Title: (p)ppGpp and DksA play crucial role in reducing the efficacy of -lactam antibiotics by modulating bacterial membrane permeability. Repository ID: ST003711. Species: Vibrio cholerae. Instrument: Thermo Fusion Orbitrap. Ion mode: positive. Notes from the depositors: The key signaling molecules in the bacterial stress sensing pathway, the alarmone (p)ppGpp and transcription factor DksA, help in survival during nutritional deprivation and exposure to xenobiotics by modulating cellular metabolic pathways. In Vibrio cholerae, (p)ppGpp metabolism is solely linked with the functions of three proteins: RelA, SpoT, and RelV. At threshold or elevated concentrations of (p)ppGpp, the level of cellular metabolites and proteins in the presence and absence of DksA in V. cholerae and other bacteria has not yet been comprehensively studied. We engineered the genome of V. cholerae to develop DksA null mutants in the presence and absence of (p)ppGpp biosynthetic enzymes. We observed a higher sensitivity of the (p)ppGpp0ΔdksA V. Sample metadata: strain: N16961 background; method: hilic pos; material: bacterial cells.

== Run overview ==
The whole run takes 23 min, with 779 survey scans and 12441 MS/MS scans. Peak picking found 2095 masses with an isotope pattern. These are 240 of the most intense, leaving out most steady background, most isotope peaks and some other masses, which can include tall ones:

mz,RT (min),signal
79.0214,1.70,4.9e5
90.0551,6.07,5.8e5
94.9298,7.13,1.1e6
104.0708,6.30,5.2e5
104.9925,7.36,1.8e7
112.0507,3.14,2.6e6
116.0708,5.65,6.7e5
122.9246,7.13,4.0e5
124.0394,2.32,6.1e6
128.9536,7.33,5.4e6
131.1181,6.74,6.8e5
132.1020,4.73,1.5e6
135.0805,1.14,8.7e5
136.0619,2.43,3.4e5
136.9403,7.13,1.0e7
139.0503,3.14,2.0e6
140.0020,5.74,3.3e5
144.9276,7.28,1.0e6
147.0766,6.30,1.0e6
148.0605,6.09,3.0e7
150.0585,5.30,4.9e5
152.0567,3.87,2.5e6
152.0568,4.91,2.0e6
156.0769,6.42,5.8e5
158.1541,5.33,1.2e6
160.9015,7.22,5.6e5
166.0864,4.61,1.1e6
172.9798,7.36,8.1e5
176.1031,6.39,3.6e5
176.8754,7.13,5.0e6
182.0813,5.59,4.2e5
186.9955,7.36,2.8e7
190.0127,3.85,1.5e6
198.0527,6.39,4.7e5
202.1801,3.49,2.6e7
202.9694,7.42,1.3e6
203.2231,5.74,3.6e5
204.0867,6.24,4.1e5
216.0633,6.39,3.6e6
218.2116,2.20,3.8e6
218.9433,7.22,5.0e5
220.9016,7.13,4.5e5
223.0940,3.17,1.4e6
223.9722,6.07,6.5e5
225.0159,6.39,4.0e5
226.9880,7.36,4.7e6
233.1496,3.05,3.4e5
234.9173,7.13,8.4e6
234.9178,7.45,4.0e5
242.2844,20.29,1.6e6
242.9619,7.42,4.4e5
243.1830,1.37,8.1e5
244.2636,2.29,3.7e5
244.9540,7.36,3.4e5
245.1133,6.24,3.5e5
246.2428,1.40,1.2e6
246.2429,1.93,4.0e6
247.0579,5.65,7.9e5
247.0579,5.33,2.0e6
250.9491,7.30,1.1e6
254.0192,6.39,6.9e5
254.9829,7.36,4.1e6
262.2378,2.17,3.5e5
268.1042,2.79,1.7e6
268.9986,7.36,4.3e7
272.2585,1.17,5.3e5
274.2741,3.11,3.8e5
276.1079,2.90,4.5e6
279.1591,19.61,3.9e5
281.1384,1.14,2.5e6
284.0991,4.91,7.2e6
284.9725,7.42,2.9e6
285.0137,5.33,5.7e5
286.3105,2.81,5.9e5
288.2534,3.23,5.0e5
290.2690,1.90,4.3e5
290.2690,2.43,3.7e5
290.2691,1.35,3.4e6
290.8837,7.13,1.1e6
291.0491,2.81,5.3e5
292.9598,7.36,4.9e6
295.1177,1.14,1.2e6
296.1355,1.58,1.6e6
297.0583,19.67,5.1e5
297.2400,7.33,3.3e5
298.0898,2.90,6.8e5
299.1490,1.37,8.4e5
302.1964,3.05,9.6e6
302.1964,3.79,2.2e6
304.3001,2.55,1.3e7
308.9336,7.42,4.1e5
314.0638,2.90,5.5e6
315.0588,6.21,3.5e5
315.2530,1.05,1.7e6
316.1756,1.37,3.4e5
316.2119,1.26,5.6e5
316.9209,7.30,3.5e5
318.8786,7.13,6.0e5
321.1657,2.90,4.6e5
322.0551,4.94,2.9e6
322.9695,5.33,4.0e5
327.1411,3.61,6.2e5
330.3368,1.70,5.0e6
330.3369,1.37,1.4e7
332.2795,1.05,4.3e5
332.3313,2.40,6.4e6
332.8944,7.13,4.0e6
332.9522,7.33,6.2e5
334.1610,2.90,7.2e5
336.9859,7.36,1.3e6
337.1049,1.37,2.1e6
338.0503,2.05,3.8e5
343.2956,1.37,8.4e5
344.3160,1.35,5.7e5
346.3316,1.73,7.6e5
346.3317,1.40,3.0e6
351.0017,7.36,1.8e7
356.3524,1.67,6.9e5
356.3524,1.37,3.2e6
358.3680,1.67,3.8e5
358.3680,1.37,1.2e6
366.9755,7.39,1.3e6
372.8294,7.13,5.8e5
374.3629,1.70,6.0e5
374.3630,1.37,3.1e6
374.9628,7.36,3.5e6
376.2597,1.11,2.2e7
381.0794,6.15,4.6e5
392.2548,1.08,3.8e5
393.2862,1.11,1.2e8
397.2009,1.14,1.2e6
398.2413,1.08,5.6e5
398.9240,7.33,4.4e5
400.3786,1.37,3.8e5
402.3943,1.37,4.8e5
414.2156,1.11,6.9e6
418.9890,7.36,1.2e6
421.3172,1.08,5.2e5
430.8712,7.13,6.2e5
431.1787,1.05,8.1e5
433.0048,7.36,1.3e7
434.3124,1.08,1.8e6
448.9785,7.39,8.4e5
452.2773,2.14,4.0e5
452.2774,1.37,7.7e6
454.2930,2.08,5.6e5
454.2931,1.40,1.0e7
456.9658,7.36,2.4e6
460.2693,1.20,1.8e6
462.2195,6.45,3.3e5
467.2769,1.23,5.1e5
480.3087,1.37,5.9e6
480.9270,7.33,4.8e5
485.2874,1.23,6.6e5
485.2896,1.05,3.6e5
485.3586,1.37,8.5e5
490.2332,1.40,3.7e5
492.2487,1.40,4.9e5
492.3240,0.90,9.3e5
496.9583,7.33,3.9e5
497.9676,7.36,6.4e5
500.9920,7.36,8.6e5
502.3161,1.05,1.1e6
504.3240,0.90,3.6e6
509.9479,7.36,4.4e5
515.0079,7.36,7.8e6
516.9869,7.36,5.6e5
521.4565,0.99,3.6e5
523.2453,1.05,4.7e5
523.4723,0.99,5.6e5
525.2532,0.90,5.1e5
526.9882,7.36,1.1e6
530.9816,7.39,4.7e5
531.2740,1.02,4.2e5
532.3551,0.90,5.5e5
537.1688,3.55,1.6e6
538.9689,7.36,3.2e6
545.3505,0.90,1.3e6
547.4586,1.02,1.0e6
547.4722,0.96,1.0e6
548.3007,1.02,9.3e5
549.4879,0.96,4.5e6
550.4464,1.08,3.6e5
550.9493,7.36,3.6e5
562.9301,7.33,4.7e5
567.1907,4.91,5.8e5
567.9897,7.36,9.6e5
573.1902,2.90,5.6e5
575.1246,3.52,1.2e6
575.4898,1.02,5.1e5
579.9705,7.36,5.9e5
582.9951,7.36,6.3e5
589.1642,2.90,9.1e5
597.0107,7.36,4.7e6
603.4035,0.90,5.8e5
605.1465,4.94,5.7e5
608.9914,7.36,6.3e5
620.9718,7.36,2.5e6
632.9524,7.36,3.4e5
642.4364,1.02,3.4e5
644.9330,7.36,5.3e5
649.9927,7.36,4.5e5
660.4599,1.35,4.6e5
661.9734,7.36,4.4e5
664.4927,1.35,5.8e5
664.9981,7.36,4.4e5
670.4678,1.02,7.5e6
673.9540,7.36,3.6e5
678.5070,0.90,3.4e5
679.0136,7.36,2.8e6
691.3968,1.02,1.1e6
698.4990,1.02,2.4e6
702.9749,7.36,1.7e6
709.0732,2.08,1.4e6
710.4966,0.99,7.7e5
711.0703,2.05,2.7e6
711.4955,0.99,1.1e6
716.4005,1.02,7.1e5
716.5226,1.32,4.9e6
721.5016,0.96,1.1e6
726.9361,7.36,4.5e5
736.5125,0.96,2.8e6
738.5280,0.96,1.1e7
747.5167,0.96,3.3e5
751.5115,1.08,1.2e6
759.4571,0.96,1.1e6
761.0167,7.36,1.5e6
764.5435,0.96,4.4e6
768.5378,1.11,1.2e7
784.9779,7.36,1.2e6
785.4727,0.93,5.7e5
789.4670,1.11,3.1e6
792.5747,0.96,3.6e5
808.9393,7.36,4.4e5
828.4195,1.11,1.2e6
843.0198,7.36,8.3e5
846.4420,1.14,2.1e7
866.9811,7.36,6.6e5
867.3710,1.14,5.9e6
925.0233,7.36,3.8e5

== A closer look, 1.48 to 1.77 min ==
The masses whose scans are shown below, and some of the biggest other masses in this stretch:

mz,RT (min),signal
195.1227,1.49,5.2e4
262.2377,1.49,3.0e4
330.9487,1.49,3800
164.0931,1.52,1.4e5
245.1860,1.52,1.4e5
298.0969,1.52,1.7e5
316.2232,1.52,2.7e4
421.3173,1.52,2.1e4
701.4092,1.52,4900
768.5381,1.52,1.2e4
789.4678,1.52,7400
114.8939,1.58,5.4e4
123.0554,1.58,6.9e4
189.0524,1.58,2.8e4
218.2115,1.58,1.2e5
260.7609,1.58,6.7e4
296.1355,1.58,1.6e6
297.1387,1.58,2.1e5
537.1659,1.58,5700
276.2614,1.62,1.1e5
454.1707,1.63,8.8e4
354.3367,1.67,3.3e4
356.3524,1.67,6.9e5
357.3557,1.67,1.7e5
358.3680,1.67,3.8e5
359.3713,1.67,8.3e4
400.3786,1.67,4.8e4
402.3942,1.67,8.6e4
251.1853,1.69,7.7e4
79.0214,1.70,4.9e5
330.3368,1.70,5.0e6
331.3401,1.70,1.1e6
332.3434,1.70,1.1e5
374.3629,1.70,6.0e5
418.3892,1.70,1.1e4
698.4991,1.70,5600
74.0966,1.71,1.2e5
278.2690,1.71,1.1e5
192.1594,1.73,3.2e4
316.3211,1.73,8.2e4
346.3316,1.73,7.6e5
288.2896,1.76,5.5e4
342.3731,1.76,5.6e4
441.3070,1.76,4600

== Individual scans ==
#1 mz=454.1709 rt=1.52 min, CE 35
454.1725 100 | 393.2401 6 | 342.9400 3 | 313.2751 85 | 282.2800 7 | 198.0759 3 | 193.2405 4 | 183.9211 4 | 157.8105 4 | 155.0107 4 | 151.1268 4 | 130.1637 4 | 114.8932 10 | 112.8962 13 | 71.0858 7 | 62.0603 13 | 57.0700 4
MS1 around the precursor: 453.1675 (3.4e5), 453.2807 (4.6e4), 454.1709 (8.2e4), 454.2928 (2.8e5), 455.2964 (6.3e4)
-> Unassigned. The spectrum may be mixed.

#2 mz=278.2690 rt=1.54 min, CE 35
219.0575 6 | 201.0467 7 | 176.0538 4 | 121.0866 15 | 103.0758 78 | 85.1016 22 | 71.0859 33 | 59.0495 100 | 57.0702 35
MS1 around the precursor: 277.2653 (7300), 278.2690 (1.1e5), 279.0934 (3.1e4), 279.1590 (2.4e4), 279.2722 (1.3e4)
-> Tentatively 1-[2-(2-methoxyethoxy)ethoxy]decane, CCCCCCCCCCOCCOCCOC or a related isomer (C15H32O3, [M+NH4]+). Likely class: Organooxygen compounds.
Peaks:
- m/z 121.0866 C5H13O3+
- m/z 103.0758 C5H11O2+
- m/z 85.1016 C6H13+
- m/z 71.0859 C5H11+
- m/z 59.0495 C3H7O+
- m/z 57.0702 C4H9+

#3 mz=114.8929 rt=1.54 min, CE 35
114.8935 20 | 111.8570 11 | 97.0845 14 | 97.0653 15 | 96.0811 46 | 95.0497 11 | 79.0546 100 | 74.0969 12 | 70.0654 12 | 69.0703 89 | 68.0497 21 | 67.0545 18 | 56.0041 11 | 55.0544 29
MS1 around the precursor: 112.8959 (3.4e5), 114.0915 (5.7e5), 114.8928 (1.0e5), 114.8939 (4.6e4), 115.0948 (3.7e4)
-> Unassigned.

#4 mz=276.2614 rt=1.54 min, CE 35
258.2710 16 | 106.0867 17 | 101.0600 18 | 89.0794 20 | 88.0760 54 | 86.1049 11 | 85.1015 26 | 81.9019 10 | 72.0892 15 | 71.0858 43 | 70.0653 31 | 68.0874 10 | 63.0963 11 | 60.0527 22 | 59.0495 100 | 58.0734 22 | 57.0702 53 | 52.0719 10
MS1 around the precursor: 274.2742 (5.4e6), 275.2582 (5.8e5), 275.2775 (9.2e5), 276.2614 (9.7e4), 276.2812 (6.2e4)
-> No confident match or formula.

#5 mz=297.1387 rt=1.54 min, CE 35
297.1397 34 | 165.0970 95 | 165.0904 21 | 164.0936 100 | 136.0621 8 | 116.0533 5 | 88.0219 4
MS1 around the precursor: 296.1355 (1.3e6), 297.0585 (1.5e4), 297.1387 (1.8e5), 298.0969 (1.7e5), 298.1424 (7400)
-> C12H18N5O4+; most likely C12H17N5O4 as [M+H]+. No structure assigned. What was isolated is the M+1 isotope of that ion.

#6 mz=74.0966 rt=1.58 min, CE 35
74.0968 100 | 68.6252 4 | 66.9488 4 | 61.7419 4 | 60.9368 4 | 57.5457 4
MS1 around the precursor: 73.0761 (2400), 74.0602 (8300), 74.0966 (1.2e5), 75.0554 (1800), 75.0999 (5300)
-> Ion formula C4H12N+; adduct and structure open. This scan alone may not settle the call.

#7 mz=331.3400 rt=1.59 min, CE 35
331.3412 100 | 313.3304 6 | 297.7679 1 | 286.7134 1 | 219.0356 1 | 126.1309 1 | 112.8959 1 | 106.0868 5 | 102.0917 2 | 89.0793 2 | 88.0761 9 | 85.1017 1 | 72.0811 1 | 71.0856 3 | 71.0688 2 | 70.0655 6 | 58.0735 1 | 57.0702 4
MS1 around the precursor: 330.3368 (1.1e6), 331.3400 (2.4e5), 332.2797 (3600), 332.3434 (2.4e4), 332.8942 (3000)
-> Ion formula C20H44NO2+; adduct and structure open. What was isolated is the M+1 isotope of that ion.

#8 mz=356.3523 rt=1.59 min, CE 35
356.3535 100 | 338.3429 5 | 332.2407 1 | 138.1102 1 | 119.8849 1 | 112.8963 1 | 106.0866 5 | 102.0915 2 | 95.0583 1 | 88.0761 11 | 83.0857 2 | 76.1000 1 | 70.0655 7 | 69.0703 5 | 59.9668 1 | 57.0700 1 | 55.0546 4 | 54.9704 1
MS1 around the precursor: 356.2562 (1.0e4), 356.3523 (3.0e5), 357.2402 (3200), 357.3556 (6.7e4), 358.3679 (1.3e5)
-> Likely n-oleyldiethanolamine, CCCCCCCCC=CCCCCCCCCN(CCO)CCO or a close isomer (C22H45NO2, [M+H]+).
Peaks:
- m/z 356.3535 C22H46NO2+ precursor
- m/z 338.3429 C22H44NO+ (loss of H2O)
- m/z 106.0866 C4H12NO2+
- m/z 102.0915 C5H12NO+
- m/z 88.0761 C4H10NO+
- m/z 83.0857 C6H11+
- m/z 70.0655 C4H8N+
- m/z 69.0703 C5H9+
- m/z 57.0700 C4H9+
- m/z 55.0546 C4H7+

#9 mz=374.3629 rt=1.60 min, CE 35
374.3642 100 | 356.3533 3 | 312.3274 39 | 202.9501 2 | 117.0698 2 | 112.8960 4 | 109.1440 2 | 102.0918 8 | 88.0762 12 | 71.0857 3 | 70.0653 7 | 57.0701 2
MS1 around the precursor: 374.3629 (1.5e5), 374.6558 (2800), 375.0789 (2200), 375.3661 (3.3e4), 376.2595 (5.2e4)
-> Tentatively 2-[hexadecyl-[2-(2-hydroxyethoxy)ethyl]amino]ethanol, CCCCCCCCCCCCCCCCN(CCO)CCOCCO or a related isomer (C22H47NO3, [M+H]+).
Peaks:
- m/z 374.3642 C22H48NO3+ precursor
- m/z 356.3533 C22H46NO2+ (loss of H2O)
- m/z 312.3274 C20H42NO+ (loss of C2H6O2)
- m/z 102.0918 C5H12NO+
- m/z 88.0762 C4H10NO+
- m/z 71.0857 C5H11+
- m/z 70.0653 C4H8N+
- m/z 57.0701 C4H9+

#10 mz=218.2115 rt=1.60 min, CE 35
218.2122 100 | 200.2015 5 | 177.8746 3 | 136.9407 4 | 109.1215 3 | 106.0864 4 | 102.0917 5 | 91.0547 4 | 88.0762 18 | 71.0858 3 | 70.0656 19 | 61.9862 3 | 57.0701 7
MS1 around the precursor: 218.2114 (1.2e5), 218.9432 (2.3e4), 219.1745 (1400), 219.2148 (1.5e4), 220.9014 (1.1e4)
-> Tentatively 2-[2-hydroxyethyl(octyl)amino]ethanol, CCCCCCCCN(CCO)CCO (C12H27NO2, [M+H]+). Likely class: Organonitrogen compounds.
Chance of each structure:
- 2-[2-hydroxyethyl(octyl)amino]ethanol, CCCCCCCCN(CCO)CCO as [M+H]+ (0.58)
- Dodecanoic acid, CCCCCCCCCCCC(=O)O as [M+NH4]+ (0.07)
- none of these (0.35)
Peaks:
- m/z 218.2122 C12H28NO2+ precursor
- m/z 200.2015 C12H26NO+ (loss of H2O)
- m/z 106.0864 C4H12NO2+
- m/z 102.0917 C5H12NO+
- m/z 88.0762 C4H10NO+
- m/z 71.0858 C5H11+
- m/z 70.0656 C4H8N+
- m/z 57.0701 C4H9+

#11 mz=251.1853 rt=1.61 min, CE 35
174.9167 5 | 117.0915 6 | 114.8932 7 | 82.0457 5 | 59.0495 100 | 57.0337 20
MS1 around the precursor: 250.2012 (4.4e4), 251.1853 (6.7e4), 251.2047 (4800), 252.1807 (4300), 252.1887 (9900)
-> Tentatively Tetrapropylene glycol, CC(O)COC(C)COC(C)COC(C)CO or a related isomer (C12H26O5, [M+H]+). Likely class: Organooxygen compounds.
Chance of each structure for C12H26O5 [M+H]+:
- Tetrapropylene glycol, CC(O)COC(C)COC(C)COC(C)CO (0.38)
- CC(O)COCC(C)OC(C)COCC(C)O (0.07)
- 1-[2-[2-(2-hydroxypropoxy)propoxy]propoxy]propan-2-ol, CC(O)COCC(C)OCC(C)OCC(C)O (0.06)
- 3-[3-[3-(3-hydroxypropoxy)propoxy]propoxy]propan-1-ol, OCCCOCCCOCCCOCCCO (0.04)
- none of these (0.45)
Peaks:
- m/z 117.0915 C6H13O2+
- m/z 59.0495 C3H7O+
- m/z 57.0337 C3H5O+

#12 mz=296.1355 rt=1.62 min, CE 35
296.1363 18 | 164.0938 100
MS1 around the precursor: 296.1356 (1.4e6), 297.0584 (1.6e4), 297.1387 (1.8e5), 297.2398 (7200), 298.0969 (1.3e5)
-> C12H18N5O4+; most likely C12H17N5O4 as [M+H]+. No structure assigned. This scan alone may not settle the call.
Chance of each structure for C12H17N5O4 [M+H]+:
- N6,N6-Dimethyladenosine, CN(C)c1ncnc2c1ncn2C1OC(CO)C(O)C1O (0.35)
- n6-ethyladenosine, CCNc1ncnc2c1ncn2C1OC(CO)C(O)C1O (0.04)
- none of these (0.61)
Peaks:
- m/z 296.1363 C12H18N5O4+ precursor
- m/z 164.0938 C7H10N5+

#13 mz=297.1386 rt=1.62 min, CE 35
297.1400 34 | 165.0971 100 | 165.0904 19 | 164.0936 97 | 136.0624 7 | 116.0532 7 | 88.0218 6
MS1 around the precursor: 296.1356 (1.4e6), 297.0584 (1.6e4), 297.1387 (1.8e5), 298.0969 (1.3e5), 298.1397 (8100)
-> C12H18N5O4+; most likely C12H17N5O4 as [M+H]+. No structure assigned. What was isolated is the M+1 isotope of that ion.

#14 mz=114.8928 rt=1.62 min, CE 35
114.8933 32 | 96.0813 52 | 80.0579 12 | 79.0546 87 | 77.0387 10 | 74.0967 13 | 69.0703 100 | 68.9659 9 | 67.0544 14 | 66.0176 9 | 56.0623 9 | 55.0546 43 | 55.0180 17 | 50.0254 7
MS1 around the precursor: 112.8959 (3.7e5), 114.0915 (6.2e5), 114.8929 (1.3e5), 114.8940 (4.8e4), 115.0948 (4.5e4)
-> No annotation.

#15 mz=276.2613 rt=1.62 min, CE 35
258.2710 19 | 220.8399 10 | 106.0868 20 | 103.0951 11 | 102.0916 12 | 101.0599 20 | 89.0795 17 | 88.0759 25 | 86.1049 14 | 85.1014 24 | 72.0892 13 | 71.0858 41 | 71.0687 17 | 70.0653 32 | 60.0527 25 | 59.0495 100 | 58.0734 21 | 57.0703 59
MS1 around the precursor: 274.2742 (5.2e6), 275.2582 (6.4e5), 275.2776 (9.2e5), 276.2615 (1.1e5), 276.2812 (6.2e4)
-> Unassigned.

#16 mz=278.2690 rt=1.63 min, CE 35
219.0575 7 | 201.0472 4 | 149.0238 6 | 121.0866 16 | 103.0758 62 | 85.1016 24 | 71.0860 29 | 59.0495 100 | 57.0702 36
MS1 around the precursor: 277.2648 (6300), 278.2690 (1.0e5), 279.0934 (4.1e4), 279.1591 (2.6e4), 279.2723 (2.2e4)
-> Tentatively 1-[2-(2-methoxyethoxy)ethoxy]decane, CCCCCCCCCCOCCOCCOC or a related isomer (C15H32O3, [M+NH4]+). Likely class: Organooxygen compounds.
Peaks:
- m/z 121.0866 C5H13O3+
- m/z 103.0758 C5H11O2+
- m/z 85.1016 C6H13+
- m/z 71.0860 C5H11+
- m/z 59.0495 C3H7O+
- m/z 57.0702 C4H9+

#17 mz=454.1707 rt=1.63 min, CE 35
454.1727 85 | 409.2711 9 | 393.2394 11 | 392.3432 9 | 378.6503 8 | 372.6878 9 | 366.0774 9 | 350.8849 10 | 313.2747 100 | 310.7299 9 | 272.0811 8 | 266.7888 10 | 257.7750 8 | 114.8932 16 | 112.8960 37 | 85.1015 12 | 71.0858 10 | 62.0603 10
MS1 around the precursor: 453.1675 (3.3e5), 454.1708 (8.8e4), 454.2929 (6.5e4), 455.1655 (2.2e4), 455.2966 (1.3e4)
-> Not annotated.

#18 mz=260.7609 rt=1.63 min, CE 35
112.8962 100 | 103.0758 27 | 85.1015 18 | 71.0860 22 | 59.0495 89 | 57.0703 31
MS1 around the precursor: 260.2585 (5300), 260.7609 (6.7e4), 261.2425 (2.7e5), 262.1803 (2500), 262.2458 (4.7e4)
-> Unassigned. The spectrum may be mixed.

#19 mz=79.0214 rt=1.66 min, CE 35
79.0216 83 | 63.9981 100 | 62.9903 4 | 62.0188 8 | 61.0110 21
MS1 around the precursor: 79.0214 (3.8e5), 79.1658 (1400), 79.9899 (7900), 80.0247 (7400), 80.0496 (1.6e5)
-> Likely Dimethyl sulfoxide, C[S+](C)[O-] or a close isomer (C2H6OS, [M+H]+).
Chance of each structure for C2H6OS [M+H]+:
- Dimethyl sulfoxide, C[S+](C)[O-] (0.45)
- none of these (0.55)
Peaks:
- m/z 79.0216 C2H7OS+ precursor
- m/z 62.9903 CH3OS+ (loss of CH4)
- m/z 61.0110 C2H5S+ (loss of H2O)

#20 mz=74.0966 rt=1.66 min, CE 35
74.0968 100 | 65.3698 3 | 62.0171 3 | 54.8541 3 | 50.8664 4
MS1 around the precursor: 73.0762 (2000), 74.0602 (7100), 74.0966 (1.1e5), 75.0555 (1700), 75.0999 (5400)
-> Ion formula C4H12N+; adduct and structure open. This scan alone may not settle the call.

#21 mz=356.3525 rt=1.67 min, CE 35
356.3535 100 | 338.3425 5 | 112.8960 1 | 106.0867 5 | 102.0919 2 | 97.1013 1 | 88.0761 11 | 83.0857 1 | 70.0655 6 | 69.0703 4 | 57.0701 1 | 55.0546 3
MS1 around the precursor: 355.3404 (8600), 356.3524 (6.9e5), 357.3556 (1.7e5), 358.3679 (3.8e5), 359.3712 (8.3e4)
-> Elutes with scan 9, and the two masses fit one molecule, C22H47NO3, as [M+H]+ there and [M+H-H2O]+ here. Without that clue: Likely n-oleyldiethanolamine, CCCCCCCCC=CCCCCCCCCN(CCO)CCO or a close isomer (C22H45NO2, [M+H]+).
Peaks:
- m/z 356.3535 C22H46NO2+ precursor
- m/z 338.3425 C22H44NO+ (loss of H2O)
- m/z 106.0867 C4H12NO2+
- m/z 102.0919 C5H12NO+
- m/z 97.1013 C7H13+
- m/z 88.0761 C4H10NO+
- m/z 83.0857 C6H11+
- m/z 70.0655 C4H8N+
- m/z 69.0703 C5H9+
- m/z 57.0701 C4H9+
- m/z 55.0546 C4H7+

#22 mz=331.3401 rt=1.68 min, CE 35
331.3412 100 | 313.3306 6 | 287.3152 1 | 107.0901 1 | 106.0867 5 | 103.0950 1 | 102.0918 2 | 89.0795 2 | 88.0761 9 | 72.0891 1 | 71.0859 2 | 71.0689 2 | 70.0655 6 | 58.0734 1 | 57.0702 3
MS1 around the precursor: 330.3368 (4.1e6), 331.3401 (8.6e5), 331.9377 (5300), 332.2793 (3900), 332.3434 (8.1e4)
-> Ion formula C20H44NO2+; adduct and structure open. What was isolated is the M+1 isotope of that ion.

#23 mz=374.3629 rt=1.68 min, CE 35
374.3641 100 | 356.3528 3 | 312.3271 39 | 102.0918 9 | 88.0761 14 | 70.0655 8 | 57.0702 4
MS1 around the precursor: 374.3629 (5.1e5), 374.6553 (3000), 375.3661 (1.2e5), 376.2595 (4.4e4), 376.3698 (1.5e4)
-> Tentatively 2-[hexadecyl-[2-(2-hydroxyethoxy)ethyl]amino]ethanol, CCCCCCCCCCCCCCCCN(CCO)CCOCCO or a related isomer (C22H47NO3, [M+H]+).
Peaks:
- m/z 374.3641 C22H48NO3+ precursor
- m/z 356.3528 C22H46NO2+ (loss of H2O)
- m/z 312.3271 C20H42NO+ (loss of C2H6O2)
- m/z 102.0918 C5H12NO+
- m/z 88.0761 C4H10NO+
- m/z 70.0655 C4H8N+
- m/z 57.0702 C4H9+

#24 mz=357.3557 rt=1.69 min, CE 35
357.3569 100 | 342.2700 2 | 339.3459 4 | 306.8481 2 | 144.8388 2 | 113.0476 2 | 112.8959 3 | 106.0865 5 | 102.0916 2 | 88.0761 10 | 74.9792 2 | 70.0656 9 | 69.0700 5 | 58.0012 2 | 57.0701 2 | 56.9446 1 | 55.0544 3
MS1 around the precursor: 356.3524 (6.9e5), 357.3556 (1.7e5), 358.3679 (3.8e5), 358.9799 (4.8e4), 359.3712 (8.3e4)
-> Ion formula C22H46NO2+; adduct and structure open. What was isolated is the M+1 isotope of that ion.

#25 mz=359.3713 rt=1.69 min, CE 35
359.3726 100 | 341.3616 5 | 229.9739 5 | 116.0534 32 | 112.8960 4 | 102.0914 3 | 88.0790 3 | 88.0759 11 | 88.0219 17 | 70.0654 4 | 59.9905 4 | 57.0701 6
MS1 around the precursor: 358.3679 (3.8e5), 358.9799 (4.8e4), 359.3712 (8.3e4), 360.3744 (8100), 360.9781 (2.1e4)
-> Best ion formula, uncertain: C22H48NO2+. What was isolated is the M+1 isotope of that ion.

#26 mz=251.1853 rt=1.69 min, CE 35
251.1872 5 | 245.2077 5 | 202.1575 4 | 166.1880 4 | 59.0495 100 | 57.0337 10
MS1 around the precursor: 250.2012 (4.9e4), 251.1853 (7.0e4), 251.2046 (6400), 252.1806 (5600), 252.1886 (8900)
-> Tentatively Tetrapropylene glycol, CC(O)COC(C)COC(C)COC(C)CO (C12H26O5, [M+H]+).
Chance of each structure for C12H26O5 [M+H]+:
- Tetrapropylene glycol, CC(O)COC(C)COC(C)COC(C)CO (0.65)
- CC(O)COC(C)COCC(C)OCC(C)O (0.04)
- none of these (0.31)
Peaks:
- m/z 251.1872 C12H27O5+ precursor
- m/z 59.0495 C3H7O+
- m/z 57.0337 C3H5O+

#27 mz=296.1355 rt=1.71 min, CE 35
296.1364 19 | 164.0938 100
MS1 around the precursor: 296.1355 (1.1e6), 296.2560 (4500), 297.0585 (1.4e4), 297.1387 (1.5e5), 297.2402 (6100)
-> Best ion formula, uncertain: C12H18N5O4+. This scan alone may not settle the call.
Chance of each structure for C12H17N5O4 [M+H]+:
- N6,N6-Dimethyladenosine, CN(C)c1ncnc2c1ncn2C1OC(CO)C(O)C1O (0.38)
- n6-ethyladenosine, CCNc1ncnc2c1ncn2C1OC(CO)C(O)C1O (0.03)
- none of these (0.59)
Peaks:
- m/z 296.1364 C12H18N5O4+ precursor
- m/z 164.0938 C7H10N5+

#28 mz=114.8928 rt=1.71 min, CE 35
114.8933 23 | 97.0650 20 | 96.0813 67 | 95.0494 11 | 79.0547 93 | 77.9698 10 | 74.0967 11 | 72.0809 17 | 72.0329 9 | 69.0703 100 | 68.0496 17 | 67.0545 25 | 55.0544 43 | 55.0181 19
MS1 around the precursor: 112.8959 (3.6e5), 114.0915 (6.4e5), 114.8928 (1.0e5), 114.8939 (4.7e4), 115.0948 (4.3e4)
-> No confident match or formula.

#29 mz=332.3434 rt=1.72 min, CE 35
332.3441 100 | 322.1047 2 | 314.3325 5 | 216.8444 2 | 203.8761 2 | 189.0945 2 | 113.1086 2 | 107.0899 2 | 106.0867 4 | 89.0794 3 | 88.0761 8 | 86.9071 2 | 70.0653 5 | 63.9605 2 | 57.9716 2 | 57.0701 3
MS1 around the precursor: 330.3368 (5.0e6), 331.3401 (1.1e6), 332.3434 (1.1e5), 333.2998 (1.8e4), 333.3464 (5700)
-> No annotation.

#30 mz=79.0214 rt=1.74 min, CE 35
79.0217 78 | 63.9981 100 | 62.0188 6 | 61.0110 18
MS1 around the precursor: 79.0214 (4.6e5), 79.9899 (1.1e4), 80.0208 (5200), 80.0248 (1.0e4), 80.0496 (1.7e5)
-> Likely Dimethyl sulfoxide, C[S+](C)[O-] or a close isomer (C2H6OS, [M+H]+).
Chance of each structure for C2H6OS [M+H]+:
- Dimethyl sulfoxide, C[S+](C)[O-] (0.45)
- none of these (0.55)
Peaks:
- m/z 79.0217 C2H7OS+ precursor
- m/z 61.0110 C2H5S+ (loss of H2O)

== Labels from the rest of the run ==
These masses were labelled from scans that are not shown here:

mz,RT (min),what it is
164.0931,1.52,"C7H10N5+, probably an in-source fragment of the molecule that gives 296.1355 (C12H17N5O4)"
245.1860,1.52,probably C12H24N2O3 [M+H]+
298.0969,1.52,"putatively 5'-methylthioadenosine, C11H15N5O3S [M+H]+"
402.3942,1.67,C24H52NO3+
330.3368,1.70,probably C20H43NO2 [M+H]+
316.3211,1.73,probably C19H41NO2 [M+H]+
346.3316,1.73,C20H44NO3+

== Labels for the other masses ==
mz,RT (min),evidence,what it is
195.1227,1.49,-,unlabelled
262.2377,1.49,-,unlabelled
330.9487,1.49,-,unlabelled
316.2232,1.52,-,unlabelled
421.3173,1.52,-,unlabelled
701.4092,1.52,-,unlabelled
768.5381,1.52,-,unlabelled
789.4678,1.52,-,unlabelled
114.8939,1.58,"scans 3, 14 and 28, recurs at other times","unlabelled (perhaps background, or a peak's tail)"
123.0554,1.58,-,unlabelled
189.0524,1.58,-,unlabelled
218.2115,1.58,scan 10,"tentatively 2-[2-hydroxyethyl(octyl)amino]ethanol, C12H27NO2 [M+H]+, usually a lab contaminant"
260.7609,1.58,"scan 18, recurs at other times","unlabelled (perhaps background, or a peak's tail)"
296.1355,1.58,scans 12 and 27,probably C12H17N5O4 [M+H]+
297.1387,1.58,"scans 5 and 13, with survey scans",probably an isotope peak of 296.1355
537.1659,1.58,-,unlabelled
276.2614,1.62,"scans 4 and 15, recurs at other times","unlabelled (perhaps background, or a peak's tail)"
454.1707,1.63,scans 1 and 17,unlabelled
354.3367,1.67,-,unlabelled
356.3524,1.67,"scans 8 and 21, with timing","likely n-oleyldiethanolamine or an isomer, C22H45NO2 [M+H]+, usually a lab contaminant, though it may just be [M+H-H2O]+ of the molecule that gives 374.3629 (C22H47NO3), usually a lab contaminant"
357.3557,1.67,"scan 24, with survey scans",probably an isotope peak of 356.3524
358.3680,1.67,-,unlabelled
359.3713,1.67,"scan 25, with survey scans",probably an isotope peak of 358.3680
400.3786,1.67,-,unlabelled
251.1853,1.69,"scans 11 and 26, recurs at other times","tentatively Tetrapropylene glycol or an isomer, C12H26O5 [M+H]+, usually a lab contaminant (perhaps background, or a peak's tail)"
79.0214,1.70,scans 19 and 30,"likely Dimethyl sulfoxide or an isomer, C2H6OS [M+H]+, usually a lab contaminant"
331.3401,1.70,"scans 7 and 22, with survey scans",probably an isotope peak of 330.3368
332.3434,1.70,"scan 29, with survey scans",probably an isotope peak of 330.3368
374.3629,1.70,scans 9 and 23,"tentatively 2-[hexadecyl-[2-(2-hydroxyethoxy)ethyl]amino]ethanol or an isomer, C22H47NO3 [M+H]+, usually a lab contaminant"
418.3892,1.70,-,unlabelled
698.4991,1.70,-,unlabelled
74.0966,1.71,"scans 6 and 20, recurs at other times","probably C4H12N+ (perhaps background, or a peak's tail)"
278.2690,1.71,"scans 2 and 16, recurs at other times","tentatively 1-[2-(2-methoxyethoxy)ethoxy]decane or an isomer, C15H32O3 [M+NH4]+, usually a lab contaminant (perhaps background, or a peak's tail)"
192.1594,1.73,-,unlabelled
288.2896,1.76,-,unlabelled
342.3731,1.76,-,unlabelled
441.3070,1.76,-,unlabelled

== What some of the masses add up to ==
- At 1.58 min, 2 masses probably come from one molecule, C12H17N5O4: 296.1355 [M+H]+ and 164.0931 fragment.